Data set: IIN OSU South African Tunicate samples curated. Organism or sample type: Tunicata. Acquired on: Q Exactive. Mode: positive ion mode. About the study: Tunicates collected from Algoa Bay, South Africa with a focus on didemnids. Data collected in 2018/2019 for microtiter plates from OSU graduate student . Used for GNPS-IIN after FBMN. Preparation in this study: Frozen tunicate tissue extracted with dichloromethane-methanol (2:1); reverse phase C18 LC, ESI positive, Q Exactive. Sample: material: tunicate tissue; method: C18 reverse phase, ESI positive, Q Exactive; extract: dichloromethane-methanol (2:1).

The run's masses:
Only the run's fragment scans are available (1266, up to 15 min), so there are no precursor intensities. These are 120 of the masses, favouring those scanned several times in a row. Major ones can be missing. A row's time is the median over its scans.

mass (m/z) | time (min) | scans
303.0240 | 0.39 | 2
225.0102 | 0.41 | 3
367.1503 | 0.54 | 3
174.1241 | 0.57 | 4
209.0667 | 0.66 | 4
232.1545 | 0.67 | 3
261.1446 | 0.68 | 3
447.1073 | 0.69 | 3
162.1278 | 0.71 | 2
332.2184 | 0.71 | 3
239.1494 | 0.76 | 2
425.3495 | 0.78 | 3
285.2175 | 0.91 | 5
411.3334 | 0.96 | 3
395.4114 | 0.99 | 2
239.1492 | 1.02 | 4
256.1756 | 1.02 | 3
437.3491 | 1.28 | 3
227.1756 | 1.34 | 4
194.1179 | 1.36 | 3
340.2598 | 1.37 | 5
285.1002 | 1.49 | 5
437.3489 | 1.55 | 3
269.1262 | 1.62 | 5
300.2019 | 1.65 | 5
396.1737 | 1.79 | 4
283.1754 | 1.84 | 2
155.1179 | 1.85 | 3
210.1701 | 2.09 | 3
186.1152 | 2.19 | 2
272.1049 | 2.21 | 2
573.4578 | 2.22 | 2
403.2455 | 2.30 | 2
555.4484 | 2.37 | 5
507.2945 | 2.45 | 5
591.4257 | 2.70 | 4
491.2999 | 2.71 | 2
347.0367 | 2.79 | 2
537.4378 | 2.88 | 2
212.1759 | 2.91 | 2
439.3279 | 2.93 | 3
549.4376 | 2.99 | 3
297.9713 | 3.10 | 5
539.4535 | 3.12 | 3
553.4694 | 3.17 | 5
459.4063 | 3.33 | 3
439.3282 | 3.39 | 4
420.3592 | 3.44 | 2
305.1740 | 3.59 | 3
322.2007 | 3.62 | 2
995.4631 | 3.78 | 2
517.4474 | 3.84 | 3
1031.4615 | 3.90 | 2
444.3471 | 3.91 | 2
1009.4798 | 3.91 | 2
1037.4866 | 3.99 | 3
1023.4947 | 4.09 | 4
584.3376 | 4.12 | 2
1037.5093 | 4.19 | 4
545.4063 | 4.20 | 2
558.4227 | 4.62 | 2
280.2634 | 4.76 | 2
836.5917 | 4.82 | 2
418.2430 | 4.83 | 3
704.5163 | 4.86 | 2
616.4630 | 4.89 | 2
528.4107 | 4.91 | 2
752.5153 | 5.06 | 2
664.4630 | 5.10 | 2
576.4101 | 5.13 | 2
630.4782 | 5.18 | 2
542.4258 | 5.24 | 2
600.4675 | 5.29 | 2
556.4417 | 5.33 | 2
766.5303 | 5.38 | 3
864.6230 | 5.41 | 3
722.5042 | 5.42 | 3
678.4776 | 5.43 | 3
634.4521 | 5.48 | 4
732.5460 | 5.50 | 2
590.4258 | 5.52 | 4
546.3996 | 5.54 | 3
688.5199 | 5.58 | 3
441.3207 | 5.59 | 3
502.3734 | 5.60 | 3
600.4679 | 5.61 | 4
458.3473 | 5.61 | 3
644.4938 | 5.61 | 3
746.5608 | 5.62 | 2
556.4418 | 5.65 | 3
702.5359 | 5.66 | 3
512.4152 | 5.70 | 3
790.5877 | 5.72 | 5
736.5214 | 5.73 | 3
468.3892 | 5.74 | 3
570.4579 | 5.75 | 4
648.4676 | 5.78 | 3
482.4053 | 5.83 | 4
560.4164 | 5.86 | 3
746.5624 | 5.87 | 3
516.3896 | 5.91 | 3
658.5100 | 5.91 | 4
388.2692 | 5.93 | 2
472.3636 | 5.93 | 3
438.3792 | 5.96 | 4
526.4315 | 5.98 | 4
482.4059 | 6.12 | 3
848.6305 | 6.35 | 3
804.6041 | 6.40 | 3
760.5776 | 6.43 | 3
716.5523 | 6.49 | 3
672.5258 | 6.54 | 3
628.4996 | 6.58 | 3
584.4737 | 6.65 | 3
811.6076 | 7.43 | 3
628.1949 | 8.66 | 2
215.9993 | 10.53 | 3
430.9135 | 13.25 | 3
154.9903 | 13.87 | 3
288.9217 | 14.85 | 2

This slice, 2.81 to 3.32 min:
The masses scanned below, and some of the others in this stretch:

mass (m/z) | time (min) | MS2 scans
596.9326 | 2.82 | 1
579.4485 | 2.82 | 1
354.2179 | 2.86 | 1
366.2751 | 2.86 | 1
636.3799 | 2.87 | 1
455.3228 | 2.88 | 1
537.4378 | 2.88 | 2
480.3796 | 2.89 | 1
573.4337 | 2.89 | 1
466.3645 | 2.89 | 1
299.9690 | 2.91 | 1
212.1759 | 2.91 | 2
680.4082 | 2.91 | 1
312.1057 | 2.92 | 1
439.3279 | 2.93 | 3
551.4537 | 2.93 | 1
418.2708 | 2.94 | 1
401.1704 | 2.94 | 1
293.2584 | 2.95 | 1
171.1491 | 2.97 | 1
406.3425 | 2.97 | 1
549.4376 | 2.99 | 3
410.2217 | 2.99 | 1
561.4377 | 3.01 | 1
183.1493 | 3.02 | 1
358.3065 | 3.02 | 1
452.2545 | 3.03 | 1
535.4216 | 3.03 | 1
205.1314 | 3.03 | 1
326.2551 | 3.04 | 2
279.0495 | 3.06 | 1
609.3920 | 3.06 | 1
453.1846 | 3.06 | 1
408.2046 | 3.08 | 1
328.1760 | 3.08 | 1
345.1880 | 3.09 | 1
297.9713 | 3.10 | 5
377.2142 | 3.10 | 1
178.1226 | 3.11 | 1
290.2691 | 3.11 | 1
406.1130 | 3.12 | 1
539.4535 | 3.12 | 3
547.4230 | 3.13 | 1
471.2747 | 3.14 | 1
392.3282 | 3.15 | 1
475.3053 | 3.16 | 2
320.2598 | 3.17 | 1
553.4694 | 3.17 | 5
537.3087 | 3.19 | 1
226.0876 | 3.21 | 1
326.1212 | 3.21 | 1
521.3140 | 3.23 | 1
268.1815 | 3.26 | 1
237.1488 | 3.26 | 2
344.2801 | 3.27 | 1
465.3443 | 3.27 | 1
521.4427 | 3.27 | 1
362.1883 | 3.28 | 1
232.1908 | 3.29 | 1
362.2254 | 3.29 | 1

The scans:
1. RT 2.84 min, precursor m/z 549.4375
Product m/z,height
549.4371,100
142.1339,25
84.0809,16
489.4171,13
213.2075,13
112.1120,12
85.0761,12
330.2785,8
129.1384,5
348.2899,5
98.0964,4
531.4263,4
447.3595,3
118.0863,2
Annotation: Ion formula probably C31H57N4O4+.
Peak formulas, by exact mass:
- 549.4371 = C31H57N4O4+ precursor
- 531.4263 = C31H55N4O3+ loss of H2O
- 489.4171 = C29H53N4O2+ loss of C2H4O2
- 447.3595 = C27H47N2O3+
- 348.2899 = C22H38NO2+
- 330.2785 = C22H36NO+
- 213.2075 = C11H25N4+
- 142.1339 = C7H16N3+
- 129.1384 = C7H17N2+
- 118.0863 = C5H12NO2+
- 112.1120 = C7H14N+
- 98.0964 = C6H12N+
- 85.0761 = C4H9N2+
- 84.0809 = C5H10N+

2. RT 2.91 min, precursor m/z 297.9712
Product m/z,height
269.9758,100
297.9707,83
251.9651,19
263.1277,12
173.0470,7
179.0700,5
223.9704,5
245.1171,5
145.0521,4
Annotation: C11H9BrNO4+; most likely C11H8BrNO4 as [M+H]+. No structure assigned. Likely class: Quinolines and derivatives.
Peak formulas, by exact mass:
- 297.9707 = C11H9BrNO4+ precursor
- 269.9758 = C10H9BrNO3+ loss of CO
- 251.9651 = C10H7BrNO2+ loss of CH2O2
- 223.9704 = C9H7BrNO+ loss of C2H2O3
Chance of each structure for C11H8BrNO4 [M+H]+:
- 5-bromo-8-methoxy-4-oxo-1H-quinoline-2-carboxylic acid, COc1ccc(Br)c2c(=O)cc(C(=O)O)[nH]c12 0.33
- 8-bromo-5-methoxy-4-oxo-1H-quinoline-2-carboxylic acid, COc1ccc(Br)c2[nH]c(C(=O)O)cc(=O)c12 0.13
- 6-bromo-4-hydroxy-8-methoxyquinoline-2-carboxylic acid, COc1cc(Br)cc2c(=O)cc(C(=O)O)[nH]c12 0.09
- 8-bromo-6-methoxy-4-oxo-1H-quinoline-2-carboxylic acid, COc1cc(Br)c2[nH]c(C(=O)O)cc(=O)c2c1 0.05
- Cc1ccc(O)c2[nH]c(C(=O)O)c(Br)c(=O)c12 0.04
- not listed 0.36

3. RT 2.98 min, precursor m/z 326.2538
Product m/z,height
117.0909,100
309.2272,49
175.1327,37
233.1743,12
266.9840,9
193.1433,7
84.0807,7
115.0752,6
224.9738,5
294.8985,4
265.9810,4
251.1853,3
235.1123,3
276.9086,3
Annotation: Tentatively PPG (5), CC(O)COC(C)COC(C)COC(C)COC(C)CO or a related isomer (C15H32O6, [M+NH4]+). Likely class: Organooxygen compounds.
Peak formulas, by exact mass:
- 309.2272 = C15H33O6+ loss of NH3
- 233.1743 = C12H25O4+
- 193.1433 = C9H21O4+
- 175.1327 = C9H19O3+
- 117.0909 = C6H13O2+
- 115.0752 = C6H11O2+
Chance of each structure for C15H32O6 [M+NH4]+:
- PPG (5), CC(O)COC(C)COC(C)COC(C)COC(C)CO 0.33
- OCCCOCCCOCCCOCCCOCCCO 0.22
- CC(O)COCC(C)OCC(C)OCC(C)OCC(C)O (in silico) 0.06
- CC(O)COC(C)COCC(C)OCC(C)OCC(C)O 0.04
- CC(O)COCC(C)OC(C)COCC(C)OC(C)CO 0.03
- not listed 0.32

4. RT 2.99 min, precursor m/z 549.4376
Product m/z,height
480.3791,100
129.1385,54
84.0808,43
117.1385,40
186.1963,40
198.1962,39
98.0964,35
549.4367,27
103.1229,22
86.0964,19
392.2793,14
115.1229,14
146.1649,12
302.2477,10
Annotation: Ion formula probably C31H57N4O4+.
Peak formulas, by exact mass:
- 549.4367 = C31H57N4O4+ precursor
- 480.3791 = C27H50N3O4+ loss of C4H7N
- 392.2793 = C23H38NO4+
- 302.2477 = C20H32NO+
- 198.1962 = C11H24N3+
- 186.1963 = C10H24N3+
- 146.1649 = C7H20N3+
- 129.1385 = C7H17N2+
- 117.1385 = C6H17N2+
- 115.1229 = C6H15N2+
- 103.1229 = C5H15N2+
- 98.0964 = C6H12N+
- 86.0964 = C5H12N+
- 84.0808 = C5H10N+

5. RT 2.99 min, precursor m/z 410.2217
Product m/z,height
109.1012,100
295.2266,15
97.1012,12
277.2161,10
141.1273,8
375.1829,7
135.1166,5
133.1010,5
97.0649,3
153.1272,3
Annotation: Low-mass fragments fit 135.1166 C10H15+, 109.1012 C8H13+, 97.1012 C7H13+. Formula: undetermined. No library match.

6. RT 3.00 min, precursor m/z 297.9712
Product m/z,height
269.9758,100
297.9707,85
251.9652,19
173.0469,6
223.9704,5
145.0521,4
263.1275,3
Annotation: C11H9BrNO4+; most likely C11H8BrNO4 as [M+H]+. No structure assigned.
Peak formulas, by exact mass:
- 297.9707 = C11H9BrNO4+ precursor
- 269.9758 = C10H9BrNO3+ loss of CO
- 251.9652 = C10H7BrNO2+ loss of CH2O2
- 223.9704 = C9H7BrNO+ loss of C2H2O3
Chance of each structure for C11H8BrNO4 [M+H]+:
- 5-bromo-8-methoxy-4-oxo-1H-quinoline-2-carboxylic acid, COc1ccc(Br)c2c(=O)cc(C(=O)O)[nH]c12 0.33
- 8-bromo-5-methoxy-4-oxo-1H-quinoline-2-carboxylic acid, COc1ccc(Br)c2[nH]c(C(=O)O)cc(=O)c12 0.13
- 6-bromo-4-hydroxy-8-methoxyquinoline-2-carboxylic acid, COc1cc(Br)cc2c(=O)cc(C(=O)O)[nH]c12 0.09
- 8-bromo-6-methoxy-4-oxo-1H-quinoline-2-carboxylic acid, COc1cc(Br)c2[nH]c(C(=O)O)cc(=O)c2c1 0.05
- Cc1ccc(O)c2[nH]c(C(=O)O)c(Br)c(=O)c12 0.04
- not listed 0.36

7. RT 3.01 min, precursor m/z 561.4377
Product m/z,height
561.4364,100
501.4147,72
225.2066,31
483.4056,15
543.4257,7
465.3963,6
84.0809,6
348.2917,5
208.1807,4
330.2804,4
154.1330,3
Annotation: C30H58N4NaO4+; most likely C30H58N4O4 as [M+Na]+. No structure assigned. This ion alone may not settle the call.
Peak formulas, by exact mass:
- 561.4364 = C30H58N4NaO4+ precursor
- 543.4257 = C30H56N4NaO3+ loss of H2O
- 501.4147 = C28H54N4NaO2+ loss of C2H4O2
- 348.2917 = C22H38NO2+
- 330.2804 = C22H36NO+
- 225.2066 = C12H25N4+
- 208.1807 = C12H22N3+
- 84.0809 = C5H10N+

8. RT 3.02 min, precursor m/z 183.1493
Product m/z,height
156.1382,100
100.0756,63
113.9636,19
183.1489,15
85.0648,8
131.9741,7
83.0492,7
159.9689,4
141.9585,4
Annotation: C10H19N2O+; most likely C10H18N2O as [M+H]+. No structure assigned.
Peak formulas, by exact mass:
- 183.1489 = C10H19N2O+ precursor
- 156.1382 = C9H18NO+ loss of HCN
- 100.0756 = C5H10NO+ loss of C5H9N
- 85.0648 = C5H9O+ loss of C5H10N2
- 83.0492 = C5H7O+

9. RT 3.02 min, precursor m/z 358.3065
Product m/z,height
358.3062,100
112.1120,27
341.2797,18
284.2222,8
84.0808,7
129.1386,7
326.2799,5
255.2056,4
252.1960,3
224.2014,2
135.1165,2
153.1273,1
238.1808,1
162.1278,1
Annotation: C19H40N3O3+; most likely C19H39N3O3 as [M+H]+. No structure assigned.
Peak formulas, by exact mass:
- 358.3062 = C19H40N3O3+ precursor
- 341.2797 = C19H37N2O3+ loss of NH3
- 326.2799 = C18H36N3O2+ loss of CH4O
- 284.2222 = C16H30NO3+ loss of C3H10N2
- 255.2056 = C14H27N2O2+
- 224.2014 = C14H26NO+
- 162.1278 = C11H16N+
- 153.1273 = C10H17O+
- 135.1165 = C10H15+
- 129.1386 = C7H17N2+
- 112.1120 = C7H14N+
- 84.0808 = C5H10N+
Chance of each structure for C19H39N3O3 [M+H]+:
- NCCCNCCCCNC(=O)CCCCCCCCCCC(=O)O (in silico) 0.13
- NCCCCNCCCNC(=O)CCCCCCCCCCC(=O)O (in silico) 0.04
- COC(=O)CCCCCCCCCC(=O)NCCCCNCCCN (in silico) 0.03
- not listed 0.80

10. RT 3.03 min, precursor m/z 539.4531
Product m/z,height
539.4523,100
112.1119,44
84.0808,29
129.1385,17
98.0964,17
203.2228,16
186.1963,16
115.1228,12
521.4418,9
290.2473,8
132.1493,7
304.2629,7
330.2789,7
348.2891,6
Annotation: C30H59N4O4+; most likely C30H58N4O4 as [M+H]+. No structure assigned.
Peak formulas, by exact mass:
- 539.4523 = C30H59N4O4+ precursor
- 521.4418 = C30H57N4O3+ loss of H2O
- 348.2891 = C22H38NO2+
- 304.2629 = C20H34NO+
- 290.2473 = C19H32NO+
- 203.2228 = C10H27N4+
- 186.1963 = C10H24N3+
- 132.1493 = C6H18N3+
- 129.1385 = C7H17N2+
- 115.1228 = C6H15N2+
- 112.1119 = C7H14N+
- 98.0964 = C6H12N+
- 84.0808 = C5H10N+

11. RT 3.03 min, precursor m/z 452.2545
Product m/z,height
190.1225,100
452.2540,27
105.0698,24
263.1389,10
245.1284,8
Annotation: Ion formula probably C26H34N3O4+.
Peak formulas, by exact mass:
- 452.2540 = C26H34N3O4+ precursor
- 263.1389 = C14H19N2O3+
- 245.1284 = C14H17N2O2+
- 190.1225 = C12H16NO+
- 105.0698 = C8H9+

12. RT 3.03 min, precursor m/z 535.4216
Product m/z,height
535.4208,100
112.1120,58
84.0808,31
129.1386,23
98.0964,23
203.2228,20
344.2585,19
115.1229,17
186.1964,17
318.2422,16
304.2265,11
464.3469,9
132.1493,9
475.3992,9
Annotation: The ion is C30H55N4O4+.
Peak formulas, by exact mass:
- 535.4208 = C30H55N4O4+ precursor
- 475.3992 = C28H51N4O2+ loss of C2H4O2
- 464.3469 = C26H46N3O4+ loss of C4H9N
- 344.2585 = C22H34NO2+
- 318.2422 = C20H32NO2+
- 304.2265 = C19H30NO2+
- 203.2228 = C10H27N4+
- 186.1964 = C10H24N3+
- 132.1493 = C6H18N3+
- 129.1386 = C7H17N2+
- 115.1229 = C6H15N2+
- 112.1120 = C7H14N+
- 98.0964 = C6H12N+
- 84.0808 = C5H10N+

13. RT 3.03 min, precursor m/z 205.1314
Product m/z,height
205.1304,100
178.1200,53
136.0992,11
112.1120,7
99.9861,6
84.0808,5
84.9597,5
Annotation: Comes out with scan 8, and together they fit one molecule, C10H18N2O, as [M+H]+ there and [M+Na]+ here. So this ion is probably C10H18N2NaO+.
Peak formulas, by exact mass:
- 205.1304 = C10H18N2NaO+ precursor
- 178.1200 = C9H17NNaO+ loss of HCN
- 136.0992 = C8H12N2+•
- 112.1120 = C7H14N+ loss of C3H4NNaO
- 84.0808 = C5H10N+

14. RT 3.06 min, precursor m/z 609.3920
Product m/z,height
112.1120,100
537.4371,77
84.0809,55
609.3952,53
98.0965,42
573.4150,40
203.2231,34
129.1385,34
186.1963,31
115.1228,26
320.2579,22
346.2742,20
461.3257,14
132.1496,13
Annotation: Neutral losses: HCl to 573.4150. Low-mass fragments fit 132.1496 C6H18N3+, 129.1385 C7H17N2+, 115.1228 C6H15N2+, 112.1120 C7H14N+, 98.0965 C6H12N+, 84.0809 C5H10N+. Commonly read as 84.0809 (lysine or pipecolate immonium), though other structures fit. Formula: undetermined. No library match.

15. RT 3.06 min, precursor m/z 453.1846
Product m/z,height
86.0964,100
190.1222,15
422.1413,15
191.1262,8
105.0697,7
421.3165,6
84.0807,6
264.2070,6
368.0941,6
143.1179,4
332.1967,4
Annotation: Neutral losses: CH5N to 422.1413. Low-mass fragments fit 105.0697 C8H9+, 86.0964 C5H12N+, 84.0807 C5H10N+. Formula: undetermined. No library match.

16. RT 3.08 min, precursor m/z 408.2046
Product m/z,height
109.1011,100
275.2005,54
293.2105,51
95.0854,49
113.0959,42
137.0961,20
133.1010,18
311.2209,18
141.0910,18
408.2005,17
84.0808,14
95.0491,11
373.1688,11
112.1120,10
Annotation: Neutral losses: H2O + NH3 to 373.1688. Low-mass fragments fit 133.1010 C10H13+, 112.1120 C7H14N+, 109.1011 C8H13+, 95.0854 C7H11+, 84.0808 C5H10N+. Formula: undetermined. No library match.

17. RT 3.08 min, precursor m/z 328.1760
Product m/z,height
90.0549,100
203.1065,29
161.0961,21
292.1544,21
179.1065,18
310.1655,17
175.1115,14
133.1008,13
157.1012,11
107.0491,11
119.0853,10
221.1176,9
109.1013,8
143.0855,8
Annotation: Ion formula probably C16H26NO6+.
Peak formulas, by exact mass:
- 310.1655 = C16H24NO5+ loss of H2O
- 292.1544 = C16H22NO4+ loss of 2 H2O
- 221.1176 = C13H17O3+
- 203.1065 = C13H15O2+
- 179.1065 = C11H15O2+
- 175.1115 = C12H15O+
- 161.0961 = C11H13O+
- 157.1012 = C12H13+
- 143.0855 = C11H11+
- 133.1008 = C10H13+
- 119.0853 = C9H11+
- 109.1013 = C8H13+
- 107.0491 = C7H7O+
- 90.0549 = C3H8NO2+

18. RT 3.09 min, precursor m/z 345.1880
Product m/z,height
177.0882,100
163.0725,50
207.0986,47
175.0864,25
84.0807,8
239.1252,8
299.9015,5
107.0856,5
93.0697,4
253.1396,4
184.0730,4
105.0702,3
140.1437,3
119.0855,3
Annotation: Low-mass fragments fit 107.0856 C8H11+, 84.0807 C5H10N+. Formula: undetermined. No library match.

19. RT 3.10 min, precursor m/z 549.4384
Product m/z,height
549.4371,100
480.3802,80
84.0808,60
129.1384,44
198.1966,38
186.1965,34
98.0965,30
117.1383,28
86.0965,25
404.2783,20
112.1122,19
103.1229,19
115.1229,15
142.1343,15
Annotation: Ion formula probably C31H57N4O4+.
Peak formulas, by exact mass:
- 549.4371 = C31H57N4O4+ precursor
- 480.3802 = C27H50N3O4+ loss of C4H7N
- 404.2783 = C24H38NO4+
- 198.1966 = C11H24N3+
- 186.1965 = C10H24N3+
- 142.1343 = C7H16N3+
- 129.1384 = C7H17N2+
- 117.1383 = C6H17N2+
- 115.1229 = C6H15N2+
- 112.1122 = C7H14N+
- 103.1229 = C5H15N2+
- 98.0965 = C6H12N+
- 86.0965 = C5H12N+
- 84.0808 = C5H10N+

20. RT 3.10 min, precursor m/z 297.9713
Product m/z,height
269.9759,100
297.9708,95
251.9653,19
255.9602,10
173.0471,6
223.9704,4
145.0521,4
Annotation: C11H9BrNO4+; most likely C11H8BrNO4 as [M+H]+. No structure assigned. Likely class: Quinolines and derivatives.
Peak formulas, by exact mass:
- 297.9708 = C11H9BrNO4+ precursor
- 269.9759 = C10H9BrNO3+ loss of CO
- 255.9602 = C9H7BrNO3+ loss of C2H2O
- 251.9653 = C10H7BrNO2+ loss of CH2O2
- 223.9704 = C9H7BrNO+ loss of C2H2O3
Chance of each structure for C11H8BrNO4 [M+H]+:
- 5-bromo-8-methoxy-4-oxo-1H-quinoline-2-carboxylic acid, COc1ccc(Br)c2c(=O)cc(C(=O)O)[nH]c12 0.33
- 8-bromo-5-methoxy-4-oxo-1H-quinoline-2-carboxylic acid, COc1ccc(Br)c2[nH]c(C(=O)O)cc(=O)c12 0.13
- 6-bromo-4-hydroxy-8-methoxyquinoline-2-carboxylic acid, COc1cc(Br)cc2c(=O)cc(C(=O)O)[nH]c12 0.09
- 8-bromo-6-methoxy-4-oxo-1H-quinoline-2-carboxylic acid, COc1cc(Br)c2[nH]c(C(=O)O)cc(=O)c2c1 0.05
- Cc1ccc(O)c2[nH]c(C(=O)O)c(Br)c(=O)c12 0.04
- not listed 0.36

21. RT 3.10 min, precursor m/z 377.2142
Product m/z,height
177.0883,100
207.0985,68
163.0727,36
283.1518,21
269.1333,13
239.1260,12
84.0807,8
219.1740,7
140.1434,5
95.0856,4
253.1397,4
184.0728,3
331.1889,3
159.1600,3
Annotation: Level 2: C14H28N6O6 | [M+H]+ | COCN(CO)c1nc(N(COC)COC)nc(N(COC)COC)n1.
Peak formulas, by exact mass:
- 283.1518 = C11H19N6O3+
- 253.1397 = C9H21N2O6+
- 239.1260 = C11H17N3O3+•
- 177.0883 = C7H9N6+
- 163.0727 = C6H7N6+
- 95.0856 = C7H11+

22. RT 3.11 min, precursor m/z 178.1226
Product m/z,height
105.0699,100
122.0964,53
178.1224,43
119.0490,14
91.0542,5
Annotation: Likely N-Phenethylpropionamide, CCC(=O)NCCc1ccccc1 (C11H15NO, [M+H]+). Likely class: Benzene and substituted derivatives.
Peak formulas, by exact mass:
- 178.1224 = C11H16NO+ precursor
- 122.0964 = C8H12N+ (piece *NCCc1ccccc1)
- 119.0490 = C8H7O+ loss of C3H9N
- 105.0699 = C8H9+ (piece *CCc1ccccc1)
- 91.0542 = C7H7+ benzyl/tropylium
Chance of each structure for C11H15NO [M+H]+:
- N-Phenethylpropionamide, CCC(=O)NCCc1ccccc1 0.77
- not listed 0.23

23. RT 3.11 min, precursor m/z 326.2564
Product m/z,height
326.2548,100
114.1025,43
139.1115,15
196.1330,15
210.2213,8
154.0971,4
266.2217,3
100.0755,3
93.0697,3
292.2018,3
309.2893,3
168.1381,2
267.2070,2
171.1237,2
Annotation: C16H32N5O2+; most likely C16H31N5O2 as [M+H]+. No structure assigned.
Peak formulas, by exact mass:
- 326.2548 = C16H32N5O2+ precursor
- 267.2070 = C15H27N2O2+ loss of CH5N3
- 266.2217 = C15H28N3O+ loss of CH4N2O
- 210.2213 = C14H28N+
- 196.1330 = C11H18NO2+
- 171.1237 = C7H15N4O+
- 168.1381 = C10H18NO+
- 154.0971 = C7H12N3O+
- 139.1115 = C9H15O+
- 114.1025 = C5H12N3+
- 100.0755 = C5H10NO+
- 93.0697 = C7H9+
Chance of each structure for C16H31N5O2 [M+H]+:
- CCCCCCC=CC(=O)NCC(=O)NCCCCNC(=N)N (in silico) 0.15
- not listed 0.85

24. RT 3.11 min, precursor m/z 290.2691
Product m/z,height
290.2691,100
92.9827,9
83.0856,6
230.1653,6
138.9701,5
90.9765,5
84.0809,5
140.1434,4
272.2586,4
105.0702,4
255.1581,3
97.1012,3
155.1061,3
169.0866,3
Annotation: Neutral losses: H2O to 272.2586. Low-mass fragments fit 84.0809 C5H10N+, 83.0856 C6H11+. Commonly read as 84.0809 (lysine or pipecolate immonium), though other structures fit. Formula: undetermined. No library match.

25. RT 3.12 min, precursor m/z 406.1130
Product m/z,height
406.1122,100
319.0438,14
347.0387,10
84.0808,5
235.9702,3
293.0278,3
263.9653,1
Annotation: Neutral losses: C3H9N to 347.0387. Low-mass fragments fit 84.0808 C5H10N+. Commonly read as 84.0808 (lysine or pipecolate immonium), though other structures fit. Formula candidates: C19H25BrN3O2+ 0.17. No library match.

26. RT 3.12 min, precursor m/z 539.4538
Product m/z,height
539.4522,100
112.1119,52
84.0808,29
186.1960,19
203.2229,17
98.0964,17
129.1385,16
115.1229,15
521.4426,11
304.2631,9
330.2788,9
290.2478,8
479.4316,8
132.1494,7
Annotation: C30H59N4O4+; most likely C30H58N4O4 as [M+H]+. No structure assigned.
Peak formulas, by exact mass:
- 539.4522 = C30H59N4O4+ precursor
- 521.4426 = C30H57N4O3+ loss of H2O
- 479.4316 = C28H55N4O2+ loss of C2H4O2
- 304.2631 = C20H34NO+
- 290.2478 = C19H32NO+
- 203.2229 = C10H27N4+
- 186.1960 = C10H24N3+
- 132.1494 = C6H18N3+
- 129.1385 = C7H17N2+
- 115.1229 = C6H15N2+
- 112.1119 = C7H14N+
- 98.0964 = C6H12N+
- 84.0808 = C5H10N+

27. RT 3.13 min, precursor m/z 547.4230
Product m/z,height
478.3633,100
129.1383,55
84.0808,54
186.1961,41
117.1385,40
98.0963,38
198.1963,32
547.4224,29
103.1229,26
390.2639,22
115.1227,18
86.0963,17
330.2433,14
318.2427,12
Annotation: Low-mass fragments fit 129.1383 C7H17N2+, 117.1385 C6H17N2+, 115.1227 C6H15N2+, 103.1229 C5H15N2+, 98.0963 C6H12N+, 86.0963 C5H12N+, 84.0808 C5H10N+. Commonly read as 86.0963 (leucine or isoleucine immonium), 84.0808 (lysine or pipecolate immonium), though other structures fit. Formula: undetermined. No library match.

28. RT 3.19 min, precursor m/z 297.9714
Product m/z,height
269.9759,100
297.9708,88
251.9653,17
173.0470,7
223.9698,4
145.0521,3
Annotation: C11H9BrNO4+; most likely C11H8BrNO4 as [M+H]+. No structure assigned. Likely class: Quinolines and derivatives.
Peak formulas, by exact mass:
- 297.9708 = C11H9BrNO4+ precursor
- 269.9759 = C10H9BrNO3+ loss of CO
- 251.9653 = C10H7BrNO2+ loss of CH2O2
Chance of each structure for C11H8BrNO4 [M+H]+:
- 5-bromo-8-methoxy-4-oxo-1H-quinoline-2-carboxylic acid, COc1ccc(Br)c2c(=O)cc(C(=O)O)[nH]c12 0.33
- 8-bromo-5-methoxy-4-oxo-1H-quinoline-2-carboxylic acid, COc1ccc(Br)c2[nH]c(C(=O)O)cc(=O)c12 0.13
- 6-bromo-4-hydroxy-8-methoxyquinoline-2-carboxylic acid, COc1cc(Br)cc2c(=O)cc(C(=O)O)[nH]c12 0.09
- 8-bromo-6-methoxy-4-oxo-1H-quinoline-2-carboxylic acid, COc1cc(Br)c2[nH]c(C(=O)O)cc(=O)c2c1 0.05
- Cc1ccc(O)c2[nH]c(C(=O)O)c(Br)c(=O)c12 0.04
- not listed 0.36

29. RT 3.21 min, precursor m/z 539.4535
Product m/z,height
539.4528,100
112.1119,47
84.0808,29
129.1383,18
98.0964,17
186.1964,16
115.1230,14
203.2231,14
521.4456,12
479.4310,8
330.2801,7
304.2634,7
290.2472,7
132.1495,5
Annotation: C30H59N4O4+; most likely C30H58N4O4 as [M+H]+. No structure assigned.
Peak formulas, by exact mass:
- 539.4528 = C30H59N4O4+ precursor
- 479.4310 = C28H55N4O2+ loss of C2H4O2
- 304.2634 = C20H34NO+
- 290.2472 = C19H32NO+
- 203.2231 = C10H27N4+
- 186.1964 = C10H24N3+
- 132.1495 = C6H18N3+
- 129.1383 = C7H17N2+
- 115.1230 = C6H15N2+
- 112.1119 = C7H14N+
- 98.0964 = C6H12N+
- 84.0808 = C5H10N+

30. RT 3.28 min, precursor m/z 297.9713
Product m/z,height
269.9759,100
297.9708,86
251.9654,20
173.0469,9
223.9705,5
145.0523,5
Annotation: C11H9BrNO4+; most likely C11H8BrNO4 as [M+H]+. No structure assigned. Likely class: Quinolines and derivatives.
Peak formulas, by exact mass:
- 297.9708 = C11H9BrNO4+ precursor
- 269.9759 = C10H9BrNO3+ loss of CO
- 251.9654 = C10H7BrNO2+ loss of CH2O2
- 223.9705 = C9H7BrNO+ loss of C2H2O3
Chance of each structure for C11H8BrNO4 [M+H]+:
- 5-bromo-8-methoxy-4-oxo-1H-quinoline-2-carboxylic acid, COc1ccc(Br)c2c(=O)cc(C(=O)O)[nH]c12 0.33
- 8-bromo-5-methoxy-4-oxo-1H-quinoline-2-carboxylic acid, COc1ccc(Br)c2[nH]c(C(=O)O)cc(=O)c12 0.13
- 6-bromo-4-hydroxy-8-methoxyquinoline-2-carboxylic acid, COc1cc(Br)cc2c(=O)cc(C(=O)O)[nH]c12 0.09
- 8-bromo-6-methoxy-4-oxo-1H-quinoline-2-carboxylic acid, COc1cc(Br)c2[nH]c(C(=O)O)cc(=O)c2c1 0.05
- Cc1ccc(O)c2[nH]c(C(=O)O)c(Br)c(=O)c12 0.04
- not listed 0.36

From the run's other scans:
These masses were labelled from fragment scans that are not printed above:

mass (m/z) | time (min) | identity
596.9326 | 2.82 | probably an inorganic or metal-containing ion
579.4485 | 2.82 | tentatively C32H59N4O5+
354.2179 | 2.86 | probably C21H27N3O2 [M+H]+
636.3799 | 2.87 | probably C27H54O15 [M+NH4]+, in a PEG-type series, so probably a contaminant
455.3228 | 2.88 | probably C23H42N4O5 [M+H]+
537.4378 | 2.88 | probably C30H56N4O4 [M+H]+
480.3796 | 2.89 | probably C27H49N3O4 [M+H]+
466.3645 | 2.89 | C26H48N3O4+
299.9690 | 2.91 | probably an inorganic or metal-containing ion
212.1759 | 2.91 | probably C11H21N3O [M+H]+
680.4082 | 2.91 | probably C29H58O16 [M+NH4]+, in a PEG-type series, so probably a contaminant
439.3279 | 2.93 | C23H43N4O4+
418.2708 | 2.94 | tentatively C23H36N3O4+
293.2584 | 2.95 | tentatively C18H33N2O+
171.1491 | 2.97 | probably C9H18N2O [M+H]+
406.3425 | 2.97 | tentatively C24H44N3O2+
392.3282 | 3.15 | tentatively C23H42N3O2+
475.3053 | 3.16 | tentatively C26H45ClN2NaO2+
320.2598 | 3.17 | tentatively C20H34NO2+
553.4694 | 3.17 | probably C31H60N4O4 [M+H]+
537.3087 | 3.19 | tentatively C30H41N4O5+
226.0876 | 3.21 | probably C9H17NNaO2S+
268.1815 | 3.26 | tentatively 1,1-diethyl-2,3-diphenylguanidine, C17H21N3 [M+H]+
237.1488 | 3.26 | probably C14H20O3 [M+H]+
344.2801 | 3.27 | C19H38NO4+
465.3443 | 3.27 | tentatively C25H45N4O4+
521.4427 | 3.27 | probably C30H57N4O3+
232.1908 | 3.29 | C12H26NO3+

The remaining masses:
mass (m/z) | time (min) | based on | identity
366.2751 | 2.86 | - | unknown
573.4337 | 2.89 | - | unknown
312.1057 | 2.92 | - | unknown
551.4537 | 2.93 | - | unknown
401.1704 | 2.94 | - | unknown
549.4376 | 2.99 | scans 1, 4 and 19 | tentatively C31H57N4O4+
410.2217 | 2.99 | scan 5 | unknown
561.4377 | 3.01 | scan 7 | probably C30H58N4O4 [M+Na]+
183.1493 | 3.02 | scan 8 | probably C10H18N2O [M+H]+
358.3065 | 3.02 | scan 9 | probably C19H39N3O3 [M+H]+
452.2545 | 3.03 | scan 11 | tentatively C26H34N3O4+
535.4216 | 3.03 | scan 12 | C30H55N4O4+
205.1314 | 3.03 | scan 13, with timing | probably [M+Na]+ of the molecule that gives 183.1493 (C10H18N2O)
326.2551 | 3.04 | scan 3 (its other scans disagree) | tentatively PPG (5) or an isomer, C15H32O6 [M+NH4]+, usually a lab contaminant
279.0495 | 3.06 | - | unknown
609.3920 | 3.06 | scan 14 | unknown
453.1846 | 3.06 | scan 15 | unknown
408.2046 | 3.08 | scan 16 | unknown
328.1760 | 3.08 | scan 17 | tentatively C16H26NO6+
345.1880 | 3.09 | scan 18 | unknown
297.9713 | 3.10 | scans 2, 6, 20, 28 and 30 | probably C11H8BrNO4 [M+H]+
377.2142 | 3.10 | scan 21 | putatively COCN(CO)c1nc(N(COC)COC)nc(N(COC)COC)n1, C14H28N6O6 [M+H]+, usually a lab contaminant
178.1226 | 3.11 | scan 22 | likely N-Phenethylpropionamide, C11H15NO [M+H]+
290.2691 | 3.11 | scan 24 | unknown
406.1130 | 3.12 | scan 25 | unknown
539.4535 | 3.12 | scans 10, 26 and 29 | probably C30H58N4O4 [M+H]+
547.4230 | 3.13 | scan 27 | unknown
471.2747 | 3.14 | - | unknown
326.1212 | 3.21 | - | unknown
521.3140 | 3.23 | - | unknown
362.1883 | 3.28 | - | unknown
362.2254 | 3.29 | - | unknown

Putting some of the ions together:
- At 3.02 min, 2 masses probably come from one molecule, C10H18N2O: 183.1493 [M+H]+ and 205.1314 [M+Na]+.